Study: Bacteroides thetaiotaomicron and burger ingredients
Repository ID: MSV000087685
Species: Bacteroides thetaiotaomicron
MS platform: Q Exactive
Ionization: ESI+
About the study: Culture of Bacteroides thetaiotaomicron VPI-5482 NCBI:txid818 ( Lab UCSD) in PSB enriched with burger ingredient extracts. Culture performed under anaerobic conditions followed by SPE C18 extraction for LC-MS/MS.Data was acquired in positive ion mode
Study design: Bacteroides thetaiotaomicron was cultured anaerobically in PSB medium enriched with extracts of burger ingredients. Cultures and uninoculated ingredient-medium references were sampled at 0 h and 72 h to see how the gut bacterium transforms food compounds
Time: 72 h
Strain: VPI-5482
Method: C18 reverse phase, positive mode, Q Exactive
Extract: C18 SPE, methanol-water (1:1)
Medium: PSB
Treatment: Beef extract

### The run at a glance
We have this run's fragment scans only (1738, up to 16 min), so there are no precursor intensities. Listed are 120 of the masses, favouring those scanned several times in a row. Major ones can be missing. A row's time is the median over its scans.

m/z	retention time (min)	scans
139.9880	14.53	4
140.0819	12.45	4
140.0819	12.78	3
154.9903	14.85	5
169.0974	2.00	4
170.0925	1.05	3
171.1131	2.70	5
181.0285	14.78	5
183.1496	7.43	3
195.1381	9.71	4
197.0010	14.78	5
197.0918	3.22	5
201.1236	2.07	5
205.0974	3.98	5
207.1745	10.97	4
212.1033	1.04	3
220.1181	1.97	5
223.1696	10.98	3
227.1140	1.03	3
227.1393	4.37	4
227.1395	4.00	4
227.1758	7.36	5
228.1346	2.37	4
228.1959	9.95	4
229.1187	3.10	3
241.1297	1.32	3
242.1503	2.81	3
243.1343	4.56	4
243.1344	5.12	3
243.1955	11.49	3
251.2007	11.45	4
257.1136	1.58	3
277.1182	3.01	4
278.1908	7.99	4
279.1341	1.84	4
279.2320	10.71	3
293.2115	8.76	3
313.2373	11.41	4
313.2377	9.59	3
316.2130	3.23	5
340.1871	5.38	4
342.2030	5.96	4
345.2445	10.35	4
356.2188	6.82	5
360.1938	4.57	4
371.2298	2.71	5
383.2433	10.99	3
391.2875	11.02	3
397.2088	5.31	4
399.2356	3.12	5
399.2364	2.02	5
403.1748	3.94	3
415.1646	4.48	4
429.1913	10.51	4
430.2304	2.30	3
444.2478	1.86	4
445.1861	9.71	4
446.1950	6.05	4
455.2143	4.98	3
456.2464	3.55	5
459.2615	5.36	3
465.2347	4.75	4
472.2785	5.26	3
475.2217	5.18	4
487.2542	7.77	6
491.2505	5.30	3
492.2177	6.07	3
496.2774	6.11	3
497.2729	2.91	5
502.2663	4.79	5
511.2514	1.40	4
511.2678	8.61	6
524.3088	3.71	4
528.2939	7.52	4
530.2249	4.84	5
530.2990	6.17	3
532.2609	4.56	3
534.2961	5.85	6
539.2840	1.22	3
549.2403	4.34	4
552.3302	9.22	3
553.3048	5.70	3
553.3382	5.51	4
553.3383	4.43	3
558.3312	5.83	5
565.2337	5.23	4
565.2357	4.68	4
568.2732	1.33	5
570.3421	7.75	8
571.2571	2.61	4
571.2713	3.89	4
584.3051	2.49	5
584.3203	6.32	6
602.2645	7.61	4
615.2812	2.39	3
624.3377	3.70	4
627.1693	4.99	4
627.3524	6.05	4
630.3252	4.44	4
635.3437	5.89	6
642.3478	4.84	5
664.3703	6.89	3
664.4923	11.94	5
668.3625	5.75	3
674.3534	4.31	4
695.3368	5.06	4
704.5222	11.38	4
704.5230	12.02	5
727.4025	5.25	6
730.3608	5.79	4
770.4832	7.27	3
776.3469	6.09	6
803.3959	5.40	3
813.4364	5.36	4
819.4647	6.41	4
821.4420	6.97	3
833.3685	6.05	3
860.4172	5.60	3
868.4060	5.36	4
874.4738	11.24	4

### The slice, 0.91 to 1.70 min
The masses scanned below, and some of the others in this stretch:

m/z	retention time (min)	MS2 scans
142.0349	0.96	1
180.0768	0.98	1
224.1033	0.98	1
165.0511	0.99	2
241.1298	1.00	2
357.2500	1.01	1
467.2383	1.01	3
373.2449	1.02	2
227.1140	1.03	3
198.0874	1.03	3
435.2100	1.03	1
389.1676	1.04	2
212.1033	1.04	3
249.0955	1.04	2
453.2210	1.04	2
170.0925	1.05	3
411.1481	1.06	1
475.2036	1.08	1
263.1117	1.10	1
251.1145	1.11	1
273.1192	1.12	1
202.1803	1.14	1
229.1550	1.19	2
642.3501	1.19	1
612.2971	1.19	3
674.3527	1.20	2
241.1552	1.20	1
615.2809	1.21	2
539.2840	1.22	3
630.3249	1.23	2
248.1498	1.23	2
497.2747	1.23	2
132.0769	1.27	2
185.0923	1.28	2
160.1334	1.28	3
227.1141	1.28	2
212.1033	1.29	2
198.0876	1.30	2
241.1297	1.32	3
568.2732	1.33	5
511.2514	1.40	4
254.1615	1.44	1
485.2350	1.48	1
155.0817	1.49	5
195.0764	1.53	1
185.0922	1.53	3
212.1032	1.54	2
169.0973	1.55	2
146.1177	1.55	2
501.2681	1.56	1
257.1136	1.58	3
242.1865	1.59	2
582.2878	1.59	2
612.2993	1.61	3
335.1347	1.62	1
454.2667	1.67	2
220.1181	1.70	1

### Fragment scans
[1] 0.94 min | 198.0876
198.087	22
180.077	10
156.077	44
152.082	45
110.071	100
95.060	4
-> C8H11N3O3, seen as [M+H]+. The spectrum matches N-Acetylhistidine, CC(=O)NC(Cc1cnc[nH]1)C(=O)O (MSI level 2). (Organic acids and derivatives / Carboxylic acids and derivatives).
Fragment ions:
95.060 C5H7N2+
110.071 C5H8N3+ histidine immonium
152.082 C7H10N3O+
156.077 C6H10N3O2+
180.077 C8H10N3O2+
198.087 C8H12N3O3+ precursor

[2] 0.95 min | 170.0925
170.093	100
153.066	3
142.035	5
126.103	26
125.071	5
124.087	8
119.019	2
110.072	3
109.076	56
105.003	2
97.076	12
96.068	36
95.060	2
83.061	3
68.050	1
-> Composition C7H12N3O2+; not identified further. Likely class: Carboxylic acids and derivatives. May be an in-source fragment.
Fragment ions:
83.061 C4H7N2+
97.076 C5H9N2+
109.076 C6H9N2+
110.072 C5H8N3+
124.087 C6H10N3+
125.071 C6H9N2O+
126.103 C6H12N3+
153.066 C7H9N2O2+
170.093 C7H12N3O2+ precursor

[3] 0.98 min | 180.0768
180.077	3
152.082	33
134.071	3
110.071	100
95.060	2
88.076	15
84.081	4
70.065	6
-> Comes out with scan 1, and the two masses fit one molecule, C8H11N3O3, as [M+H]+ there and [M+H-H2O]+ here. The ion is then C8H10N3O2+.
Fragment ions:
70.065 C4H8N+
110.071 C5H8N3+
152.082 C7H10N3O+
180.077 C8H10N3O2+ precursor

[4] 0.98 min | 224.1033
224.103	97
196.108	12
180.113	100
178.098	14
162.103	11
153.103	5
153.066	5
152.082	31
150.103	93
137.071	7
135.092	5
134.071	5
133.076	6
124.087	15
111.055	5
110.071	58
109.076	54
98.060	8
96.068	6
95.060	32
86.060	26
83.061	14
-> Composition C10H14N3O3+; not identified further.
Fragment ions:
83.061 C4H7N2+
86.060 C4H8NO+
95.060 C5H7N2+
98.060 C5H8NO+
109.076 C6H9N2+
110.071 C5H8N3+
111.055 C5H7N2O+
124.087 C6H10N3+
133.076 C8H9N2+
134.071 C7H8N3+
135.092 C8H11N2+
137.071 C7H9N2O+
150.103 C8H12N3+
152.082 C7H10N3O+
153.066 C7H9N2O2+
153.103 C8H13N2O+
162.103 C9H12N3+
178.098 C9H12N3O+
180.113 C9H14N3O+
196.108 C9H14N3O2+
224.103 C10H14N3O3+ precursor

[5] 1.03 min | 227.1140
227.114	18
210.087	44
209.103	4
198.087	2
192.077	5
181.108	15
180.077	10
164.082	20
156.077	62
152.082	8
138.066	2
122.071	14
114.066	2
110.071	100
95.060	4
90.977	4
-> [M+H]+ of Carnosine (C9H14N4O3); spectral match. NCCC(=O)NC(Cc1c[nH]cn1)C(=O)O. Class: Organic acids and derivatives / Peptidomimetics.
Fragment ions:
95.060 C5H7N2+
110.071 C5H8N3+ histidine immonium
122.071 C6H8N3+
138.066 C6H8N3O+
152.082 C7H10N3O+
156.077 C6H10N3O2+
164.082 C8H10N3O+
180.077 C8H10N3O2+
181.108 C8H13N4O+
192.077 C9H10N3O2+
198.087 C8H12N3O3+
209.103 C9H13N4O2+
210.087 C9H12N3O3+
227.114 C9H15N4O3+ precursor

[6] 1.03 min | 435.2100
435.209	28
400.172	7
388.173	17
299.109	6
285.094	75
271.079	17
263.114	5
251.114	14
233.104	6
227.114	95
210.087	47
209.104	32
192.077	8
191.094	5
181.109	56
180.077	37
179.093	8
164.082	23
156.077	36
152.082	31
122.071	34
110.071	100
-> Best ion formula, uncertain: C18H27N8O5+.
Fragment ions:
110.071 C5H8N3+
122.071 C6H8N3+
152.082 C7H10N3O+
156.077 C6H10N3O2+
164.082 C8H10N3O+
179.093 C8H11N4O+
180.077 C8H10N3O2+
181.109 C8H13N4O+
192.077 C9H10N3O2+
209.104 C9H13N4O2+
210.087 C9H12N3O3+
227.114 C9H15N4O3+
233.104 C11H13N4O2+
251.114 C11H15N4O3+
263.114 C12H15N4O3+
271.079 C8H11N6O5+
285.094 C9H13N6O5+
299.109 C10H15N6O5+
388.173 C17H22N7O4+
400.172 C18H22N7O4+
435.209 C18H27N8O5+ precursor

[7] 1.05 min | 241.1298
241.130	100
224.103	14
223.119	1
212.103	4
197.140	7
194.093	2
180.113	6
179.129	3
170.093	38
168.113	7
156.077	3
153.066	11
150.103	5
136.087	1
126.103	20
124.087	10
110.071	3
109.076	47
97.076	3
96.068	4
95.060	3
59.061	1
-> Anserine, C10H16N4O3, [M+H]+, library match (level 2). SMILES Cn1cncc1CC(NC(=O)CCN)C(=O)O. Belongs to Organic acids and derivatives / Peptidomimetics.
Fragment ions:
59.061 C2H7N2+
95.060 C5H7N2+
97.076 C5H9N2+
109.076 C6H9N2+
110.071 C5H8N3+ histidine immonium
124.087 C6H10N3+
126.103 C6H12N3+
136.087 C7H10N3+
150.103 C8H12N3+
153.066 C7H9N2O2+
168.113 C8H14N3O+
170.093 C7H12N3O2+
179.129 C9H15N4+
180.113 C9H14N3O+
194.093 C9H12N3O2+
197.140 C9H17N4O+
212.103 C9H14N3O3+
223.119 C10H15N4O2+
224.103 C10H14N3O3+
241.130 C10H17N4O3+ precursor

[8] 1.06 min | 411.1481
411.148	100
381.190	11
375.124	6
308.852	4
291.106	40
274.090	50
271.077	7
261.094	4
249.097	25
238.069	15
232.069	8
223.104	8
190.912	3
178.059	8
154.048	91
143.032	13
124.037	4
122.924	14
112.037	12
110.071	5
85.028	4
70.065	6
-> Likely formula C15H24N4O8 ([M+Na]+, ion C15H24N4NaO8+). Another ion of the same compound would help confirm this.
Fragment ions:
70.065 C4H8N+
85.028 C4H5O2+
110.071 C5H8N3+
112.037 C3H7NNaO2+
124.037 C4H7NNaO2+
143.032 C4H8NaO4+
154.048 C5H9NNaO3+
178.059 C6H9N3NaO2+
223.104 C6H15N4O5+
232.069 C9H11N3NaO3+
238.069 C9H13NNaO5+
261.094 C9H18NaO7+
274.090 C9H17NNaO7+
411.148 C15H24N4NaO8+ precursor

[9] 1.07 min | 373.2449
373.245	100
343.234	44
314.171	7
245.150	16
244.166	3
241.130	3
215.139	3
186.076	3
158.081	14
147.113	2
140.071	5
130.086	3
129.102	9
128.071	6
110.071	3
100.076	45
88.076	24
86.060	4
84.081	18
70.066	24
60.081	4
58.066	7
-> Composition C17H33N4O5+; not identified further.
Fragment ions:
58.066 C3H8N+
60.081 C3H10N+
70.066 C4H8N+
84.081 C5H10N+
86.060 C4H8NO+
88.076 C4H10NO+
100.076 C5H10NO+
110.071 C5H8N3+
128.071 C6H10NO2+
129.102 C6H13N2O+
130.086 C6H12NO2+
140.071 C7H10NO2+
147.113 C6H15N2O2+
158.081 C7H12NO3+
186.076 C8H12NO4+
215.139 C10H19N2O3+
241.130 C10H17N4O3+
244.166 C11H22N3O3+
245.150 C11H21N2O4+
314.171 C14H24N3O5+
343.234 C16H31N4O4+
373.245 C17H33N4O5+ precursor

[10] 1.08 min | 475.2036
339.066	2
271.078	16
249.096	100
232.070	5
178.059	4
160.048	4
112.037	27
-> Appears at about the same time as scan 5, and together they fit one molecule, C9H14N4O3, as [M+H]+ there and [2M+Na]+ here. Tentatively Carnosine, NCCC(=O)NC(Cc1cnc[nH]1)C(=O)O (C9H14N4O3, [2M+Na]+). Another ion of the same compound would help confirm this.
Fragment ions:
160.048 C6H7N3NaO+
178.059 C6H9N3NaO2+
232.070 C9H11N3NaO3+
249.096 C9H14N4NaO3+
271.078 C8H11N6O5+

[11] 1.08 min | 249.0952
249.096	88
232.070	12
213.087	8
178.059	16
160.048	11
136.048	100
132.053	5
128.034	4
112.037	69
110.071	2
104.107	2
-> Appears at about the same time as scan 5, and together they fit one molecule, C9H14N4O3, as [M+H]+ there and [M+Na]+ here. That would make the ion C9H14N4NaO3+.
Fragment ions:
112.037 C3H7NNaO2+
132.053 C5H7N3Na+
136.048 C4H7N3NaO+
160.048 C6H7N3NaO+
178.059 C6H9N3NaO2+
232.070 C9H11N3NaO3+
249.096 C9H14N4NaO3+ precursor

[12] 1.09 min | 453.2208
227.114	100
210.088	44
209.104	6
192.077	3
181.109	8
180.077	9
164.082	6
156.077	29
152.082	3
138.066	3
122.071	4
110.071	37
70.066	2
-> Comes out with scan 5, and together they fit one molecule, C9H14N4O3, as [M+H]+ there and [2M+H]+ here. So this ion is probably C18H29N8O6+.
Fragment ions:
110.071 C5H8N3+
156.077 C6H10N3O2+
164.082 C8H10N3O+
180.077 C8H10N3O2+
181.109 C8H13N4O+
209.104 C9H13N4O2+
210.088 C9H12N3O3+
227.114 C9H15N4O3+

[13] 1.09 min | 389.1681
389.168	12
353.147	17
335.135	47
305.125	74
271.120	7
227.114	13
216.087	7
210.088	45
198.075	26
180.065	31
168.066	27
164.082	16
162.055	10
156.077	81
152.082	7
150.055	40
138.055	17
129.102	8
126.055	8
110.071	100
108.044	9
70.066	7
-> Elutes with scan 8, and the two masses fit one molecule, C15H24N4O8, as [M+Na]+ there and [M+H]+ here. That would make the ion C15H25N4O8+.
Candidates for C15H24N4O8 [M+H]+, with the chance of each:
O=C(CCNCC(=O)C(O)C(O)C(O)CO)NC(Cc1cnc[nH]1)C(=O)O (in silico) (17%)
O=C(CCNCC1(O)OC(CO)C(O)C1O)NC(Cc1cnc[nH]1)C(=O)O (in silico) (3%)
none of these (80%)
Fragment ions:
70.066 C4H8N+
108.044 C6H6NO+
110.071 C5H8N3+
126.055 C6H8NO2+
129.102 C6H13N2O+
138.055 C7H8NO2+
150.055 C8H8NO2+
152.082 C7H10N3O+
156.077 C6H10N3O2+
162.055 C9H8NO2+
164.082 C8H10N3O+
168.066 C8H10NO3+
180.065 C9H10NO3+
198.075 C7H10N4O3+•
210.088 C9H12N3O3+
216.087 C9H14NO5+
227.114 C9H15N4O3+
271.120 C14H15N4O2+
335.135 C15H19N4O5+
353.147 C15H21N4O6+
389.168 C15H25N4O8+ precursor

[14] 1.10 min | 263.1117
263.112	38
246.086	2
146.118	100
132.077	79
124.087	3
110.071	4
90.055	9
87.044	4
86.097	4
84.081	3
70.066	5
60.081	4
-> Anserine, Cn1cncc1CC(NC(=O)CCN)C(=O)O; C10H16N4O3, [M+Na]+. No standard was run. Likely class: Peptidomimetics. Another ion of the same compound would help confirm this.
Fragment ions:
60.081 C3H10N+
70.066 C4H8N+
87.044 C4H7O2+
90.055 C3H8NO2+
132.077 C4H10N3O2+
146.118 C7H16NO2+
263.112 C10H16N4NaO3+ precursor

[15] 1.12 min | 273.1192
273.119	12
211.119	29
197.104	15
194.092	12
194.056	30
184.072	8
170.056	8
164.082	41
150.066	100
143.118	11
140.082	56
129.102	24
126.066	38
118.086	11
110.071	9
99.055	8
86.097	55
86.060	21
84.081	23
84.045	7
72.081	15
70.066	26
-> Candidate ion formulas, none certain: C10H17N4O5+, score 0.65. Top candidate: [M+H]+ of C10H16N4O5. Under C10H17N4O5+: peaks explained: 211.119 C9H15N4O2+, 197.104 C8H13N4O2+, 194.092 C9H12N3O2+, 194.056 C8H8N3O3+, 170.056 C6H8N3O3+, 164.082 C8H10N3O+, 150.066 C7H8N3O+, 143.118 C7H15N2O+, 140.082 C6H10N3O+, 129.102 C6H13N2O+, 126.066 C5H8N3O+, 118.086 C5H12NO2+, 110.071 C5H8N3+, 99.055 C4H7N2O+, 86.097 C5H12N+, 86.060 C4H8NO+, 84.081 C5H10N+, 84.045 C4H6NO+, 72.081 C4H10N+, 70.066 C4H8N+. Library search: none.

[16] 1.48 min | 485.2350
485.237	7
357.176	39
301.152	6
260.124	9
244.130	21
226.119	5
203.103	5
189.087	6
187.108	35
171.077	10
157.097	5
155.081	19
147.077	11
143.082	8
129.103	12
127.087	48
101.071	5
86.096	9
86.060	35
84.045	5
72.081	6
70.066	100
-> Likely formula C20H32N6O8 ([M+H]+, ion C20H33N6O8+). Likely class: Polypeptides.
Fragment ions:
70.066 C4H8N+
72.081 C4H10N+
84.045 C4H6NO+
86.060 C4H8NO+
86.096 C5H12N+
101.071 C4H9N2O+
127.087 C6H11N2O+
129.103 C6H13N2O+
143.082 C6H11N2O2+
147.077 C5H11N2O3+
155.081 C7H11N2O2+
157.097 C7H13N2O2+
171.077 C7H11N2O3+
187.108 C8H15N2O3+
189.087 C7H13N2O4+
203.103 C8H15N2O4+
226.119 C10H16N3O3+
244.130 C10H18N3O4+
260.124 C10H18N3O5+
357.176 C15H25N4O6+
485.237 C20H33N6O8+ precursor

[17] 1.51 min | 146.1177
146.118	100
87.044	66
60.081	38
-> Composition C7H16NO2+; not identified further.
Candidates for C7H16NO2 [M]+, with the chance of each:
Deoxycarnitine, C[N+](C)(C)CCCC(=O)O (22%)
Acetylcholine, CC(=O)OCC[N+](C)(C)C (22%)
none of these (56%)
Fragment ions:
60.081 C3H10N+
87.044 C4H7O2+
146.118 C7H16NO2+ precursor

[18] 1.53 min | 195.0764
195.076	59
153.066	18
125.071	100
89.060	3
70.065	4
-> Composition C9H11N2O3+; not identified further.
Fragment ions:
70.065 C4H8N+
125.071 C6H9N2O+
153.066 C7H9N2O2+
195.076 C9H11N2O3+ precursor

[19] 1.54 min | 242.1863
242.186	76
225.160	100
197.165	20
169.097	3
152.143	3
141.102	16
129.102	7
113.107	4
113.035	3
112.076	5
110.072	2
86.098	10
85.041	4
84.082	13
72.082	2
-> Likely formula C12H23N3O2 ([M+H]+, ion C12H24N3O2+).
Candidates for C12H23N3O2 [M+H]+, with the chance of each:
3-(4-aminobutyl)-6-(2-methylpropyl)piperazine-2,5-dione, CC(C)CC1NC(=O)C(CCCCN)NC1=O (40%)
3-(4-aminobutyl)-6-[(2S)-butan-2-yl]piperazine-2,5-dione, CCC(C)C1NC(=O)C(CCCCN)NC1=O (in silico) (10%)
none of these (50%)
Fragment ions:
112.076 C6H10NO+
129.102 C6H13N2O+
141.102 C7H13N2O+
197.165 C11H21N2O+
225.160 C12H21N2O2+
242.186 C12H24N3O2+ precursor

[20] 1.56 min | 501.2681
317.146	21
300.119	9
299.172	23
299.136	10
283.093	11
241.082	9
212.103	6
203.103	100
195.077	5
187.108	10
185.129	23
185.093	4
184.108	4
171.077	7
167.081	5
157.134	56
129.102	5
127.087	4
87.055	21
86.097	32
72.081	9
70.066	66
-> Likely formula C21H36N6O8 ([M+H]+, ion C21H37N6O8+). Likely class: Polypeptides.
Candidates for C21H36N6O8 [M+H]+, with the chance of each:
CC(C)CC(NC(=O)C(C)N)C(=O)NC(CC(N)=O)C(=O)N1CCCC1C(=O)NC(CO)C(=O)O (in silico) (16%)
CC(C)CC(NC(=O)C(C)N)C(=O)NC(CC(N)=O)C(=O)NC(CO)C(=O)N1CCCC1C(=O)O (3%)
none of these (81%)
Fragment ions:
70.066 C4H8N+
72.081 C4H10N+
86.097 C5H12N+
87.055 C3H7N2O+
129.102 C6H13N2O+
157.134 C8H17N2O+
167.081 C8H11N2O2+
171.077 C7H11N2O3+
184.108 C8H14N3O2+
185.093 C8H13N2O3+
185.129 C9H17N2O2+
187.108 C8H15N2O3+
195.077 C9H11N2O3+
203.103 C8H15N2O4+
212.103 C9H14N3O3+
241.082 C10H13N2O5+
283.093 C12H15N2O6+
299.136 C12H19N4O5+
299.172 C13H23N4O4+
300.119 C12H18N3O6+
317.146 C12H21N4O6+

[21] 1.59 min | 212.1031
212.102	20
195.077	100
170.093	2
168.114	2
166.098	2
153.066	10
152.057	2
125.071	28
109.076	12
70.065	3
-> Likely formula C9H13N3O3 ([M+H]+, ion C9H14N3O3+). Likely class: Carboxylic acids and derivatives.
Candidates for C9H13N3O3 [M+H]+, with the chance of each:
NC(=O)CC1NC(=O)C2CCCN2C1=O (in silico) (21%)
none of these (79%)
Fragment ions:
109.076 C6H9N2+
125.071 C6H9N2O+
153.066 C7H9N2O2+
195.077 C9H11N2O3+
212.102 C9H14N3O3+ precursor

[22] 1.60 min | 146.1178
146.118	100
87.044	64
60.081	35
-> Composition C7H16NO2+; not identified further.
Fragment ions:
60.081 C3H10N+
87.044 C4H7O2+
146.118 C7H16NO2+ precursor

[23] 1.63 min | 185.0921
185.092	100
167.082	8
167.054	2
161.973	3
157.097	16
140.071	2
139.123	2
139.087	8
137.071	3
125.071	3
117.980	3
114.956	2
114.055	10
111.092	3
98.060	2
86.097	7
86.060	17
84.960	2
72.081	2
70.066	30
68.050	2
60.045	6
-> Composition C8H13N2O3+; not identified further. Likely class: Carboxylic acids and derivatives.
Candidates for C8H12N2O3 [M+H]+, with the chance of each:
S,R,R-cyclo(Ala, OHPro), CC1N=C(O)C2CC(O)CN2C1=O (23%)
O=C1NC(CO)C(=O)N2CCCC12 (4%)
none of these (73%)
Fragment ions:
60.045 C2H6NO+
68.050 C4H6N+
70.066 C4H8N+
72.081 C4H10N+
86.060 C4H8NO+
86.097 C5H12N+
98.060 C5H8NO+
111.092 C6H11N2+
114.055 C5H8NO2+
125.071 C6H9N2O+
137.071 C7H9N2O+
139.087 C7H11N2O+
140.071 C7H10NO2+
157.097 C7H13N2O2+
167.082 C8H11N2O2+
185.092 C8H13N2O3+ precursor

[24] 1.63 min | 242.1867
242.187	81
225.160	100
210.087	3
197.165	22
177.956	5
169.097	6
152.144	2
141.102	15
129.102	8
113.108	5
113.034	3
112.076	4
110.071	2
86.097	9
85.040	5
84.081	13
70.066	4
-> Likely formula C12H23N3O2 ([M+H]+, ion C12H24N3O2+).
Candidates for C12H23N3O2 [M+H]+, with the chance of each:
3-(4-aminobutyl)-6-(2-methylpropyl)piperazine-2,5-dione, CC(C)CC1NC(=O)C(CCCCN)NC1=O (40%)
3-(4-aminobutyl)-6-[(2S)-butan-2-yl]piperazine-2,5-dione, CCC(C)C1NC(=O)C(CCCCN)NC1=O (in silico) (10%)
none of these (50%)
Fragment ions:
84.081 C5H10N+
85.040 C3H5N2O+
86.097 C5H12N+
112.076 C6H10NO+
113.108 C6H13N2+
129.102 C6H13N2O+
141.102 C7H13N2O+
169.097 C8H13N2O2+
197.165 C11H21N2O+
225.160 C12H21N2O2+
242.187 C12H24N3O2+ precursor

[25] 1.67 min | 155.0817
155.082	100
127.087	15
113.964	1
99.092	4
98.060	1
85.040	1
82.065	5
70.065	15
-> Composition C7H11N2O2+; not identified further. Likely class: Carboxylic acids and derivatives. May be an in-source fragment.
Fragment ions:
70.065 C4H8N+
82.065 C5H8N+
98.060 C5H8NO+
99.092 C5H11N2+
127.087 C6H11N2O+
155.082 C7H11N2O2+ precursor

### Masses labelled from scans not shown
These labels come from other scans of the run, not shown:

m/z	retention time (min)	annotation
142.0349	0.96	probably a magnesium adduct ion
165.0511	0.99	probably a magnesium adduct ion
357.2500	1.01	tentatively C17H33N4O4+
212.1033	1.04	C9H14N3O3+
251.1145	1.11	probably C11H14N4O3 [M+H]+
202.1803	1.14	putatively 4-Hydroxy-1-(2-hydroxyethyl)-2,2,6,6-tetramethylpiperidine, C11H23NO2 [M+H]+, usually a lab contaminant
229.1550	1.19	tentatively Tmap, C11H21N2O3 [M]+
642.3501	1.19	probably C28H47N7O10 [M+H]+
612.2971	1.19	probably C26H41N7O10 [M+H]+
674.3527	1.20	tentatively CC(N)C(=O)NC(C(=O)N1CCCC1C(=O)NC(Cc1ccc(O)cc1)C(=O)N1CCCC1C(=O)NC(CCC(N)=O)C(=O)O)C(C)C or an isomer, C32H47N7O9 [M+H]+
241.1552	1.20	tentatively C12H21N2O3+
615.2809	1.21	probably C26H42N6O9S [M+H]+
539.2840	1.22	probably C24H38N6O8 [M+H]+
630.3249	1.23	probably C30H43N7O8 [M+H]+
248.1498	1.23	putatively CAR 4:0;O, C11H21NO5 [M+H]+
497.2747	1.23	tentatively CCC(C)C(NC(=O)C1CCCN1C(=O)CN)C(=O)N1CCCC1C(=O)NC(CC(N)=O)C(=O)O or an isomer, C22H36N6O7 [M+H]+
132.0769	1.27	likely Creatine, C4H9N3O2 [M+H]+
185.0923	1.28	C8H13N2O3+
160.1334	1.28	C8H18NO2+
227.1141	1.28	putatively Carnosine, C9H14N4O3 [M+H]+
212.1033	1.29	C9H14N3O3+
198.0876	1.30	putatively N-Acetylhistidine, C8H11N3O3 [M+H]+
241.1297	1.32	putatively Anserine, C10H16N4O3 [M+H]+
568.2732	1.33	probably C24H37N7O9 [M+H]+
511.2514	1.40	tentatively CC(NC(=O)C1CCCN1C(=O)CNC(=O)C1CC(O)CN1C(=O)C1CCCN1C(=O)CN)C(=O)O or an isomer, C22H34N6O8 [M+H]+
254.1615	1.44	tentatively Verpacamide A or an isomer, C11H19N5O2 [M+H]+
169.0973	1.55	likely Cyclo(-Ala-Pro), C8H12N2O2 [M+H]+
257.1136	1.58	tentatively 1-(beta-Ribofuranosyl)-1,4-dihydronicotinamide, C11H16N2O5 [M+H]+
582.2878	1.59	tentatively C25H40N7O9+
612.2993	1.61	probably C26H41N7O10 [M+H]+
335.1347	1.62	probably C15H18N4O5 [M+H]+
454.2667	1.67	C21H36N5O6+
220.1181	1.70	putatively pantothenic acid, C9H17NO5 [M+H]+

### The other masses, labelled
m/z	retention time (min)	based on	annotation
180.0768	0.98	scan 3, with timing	probably [M+H-H2O]+ of the molecule that gives 198.0874 (putatively N-Acetylhistidine)
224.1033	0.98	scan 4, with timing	probably [M+H-NH3]+ of the molecule that gives 241.1298 (putatively Anserine)
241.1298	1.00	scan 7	putatively Anserine, C10H16N4O3 [M+H]+
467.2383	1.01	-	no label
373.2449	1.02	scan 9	C17H33N4O5+
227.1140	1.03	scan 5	putatively Carnosine, C9H14N4O3 [M+H]+
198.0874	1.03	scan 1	putatively N-Acetylhistidine, C8H11N3O3 [M+H]+
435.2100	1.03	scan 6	tentatively C18H27N8O5+
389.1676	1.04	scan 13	probably C15H24N4O8 [M+H]+
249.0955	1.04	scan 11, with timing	probably [M+Na]+ of the molecule that gives 227.1140 (putatively Carnosine)
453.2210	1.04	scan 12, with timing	probably [2M+H]+ of the molecule that gives 227.1140 (putatively Carnosine)
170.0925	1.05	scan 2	C7H12N3O2+
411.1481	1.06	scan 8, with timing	probably [M+Na]+ of the molecule that gives 389.1676 (C15H24N4O8)
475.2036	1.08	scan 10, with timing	probably [2M+Na]+ of the molecule that gives 227.1140 (putatively Carnosine)
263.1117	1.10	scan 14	likely Anserine, C10H16N4O3 [M+Na]+
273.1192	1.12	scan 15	no label
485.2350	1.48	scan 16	probably C20H32N6O8 [M+H]+
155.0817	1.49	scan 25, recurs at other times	C7H11N2O2+ (perhaps background, or a peak's tail)
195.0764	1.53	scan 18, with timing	probably [M+H-NH3]+ of the molecule that gives 212.1032 (C9H13N3O3)
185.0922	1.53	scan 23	C8H13N2O3+
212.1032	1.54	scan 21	probably C9H13N3O3 [M+H]+
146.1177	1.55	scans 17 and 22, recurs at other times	C7H16NO2+ (perhaps background, or a peak's tail)
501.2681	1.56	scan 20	probably C21H36N6O8 [M+H]+
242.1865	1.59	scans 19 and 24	probably C12H23N3O2 [M+H]+

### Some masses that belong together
- At 1.00 min, 2 masses probably come from one molecule, putatively Anserine (C10H16N4O3): 241.1298 [M+H]+ and 224.1033 [M+H-NH3]+.
- At 1.03 min, 4 masses probably come from one molecule, putatively Carnosine (C9H14N4O3): 227.1140 [M+H]+, 249.0955 [M+Na]+, 453.2210 [2M+H]+ and 475.2036 [2M+Na]+.
- At 1.03 min, 2 masses probably come from one molecule, putatively N-Acetylhistidine (C8H11N3O3): 198.0874 [M+H]+ and 180.0768 [M+H-H2O]+.
- At 1.04 min, 2 masses probably come from one molecule, C15H24N4O8: 389.1676 [M+H]+ and 411.1481 [M+Na]+.
- At 1.54 min, 2 masses probably come from one molecule, C9H13N3O3: 212.1032 [M+H]+ and 195.0764 [M+H-NH3]+.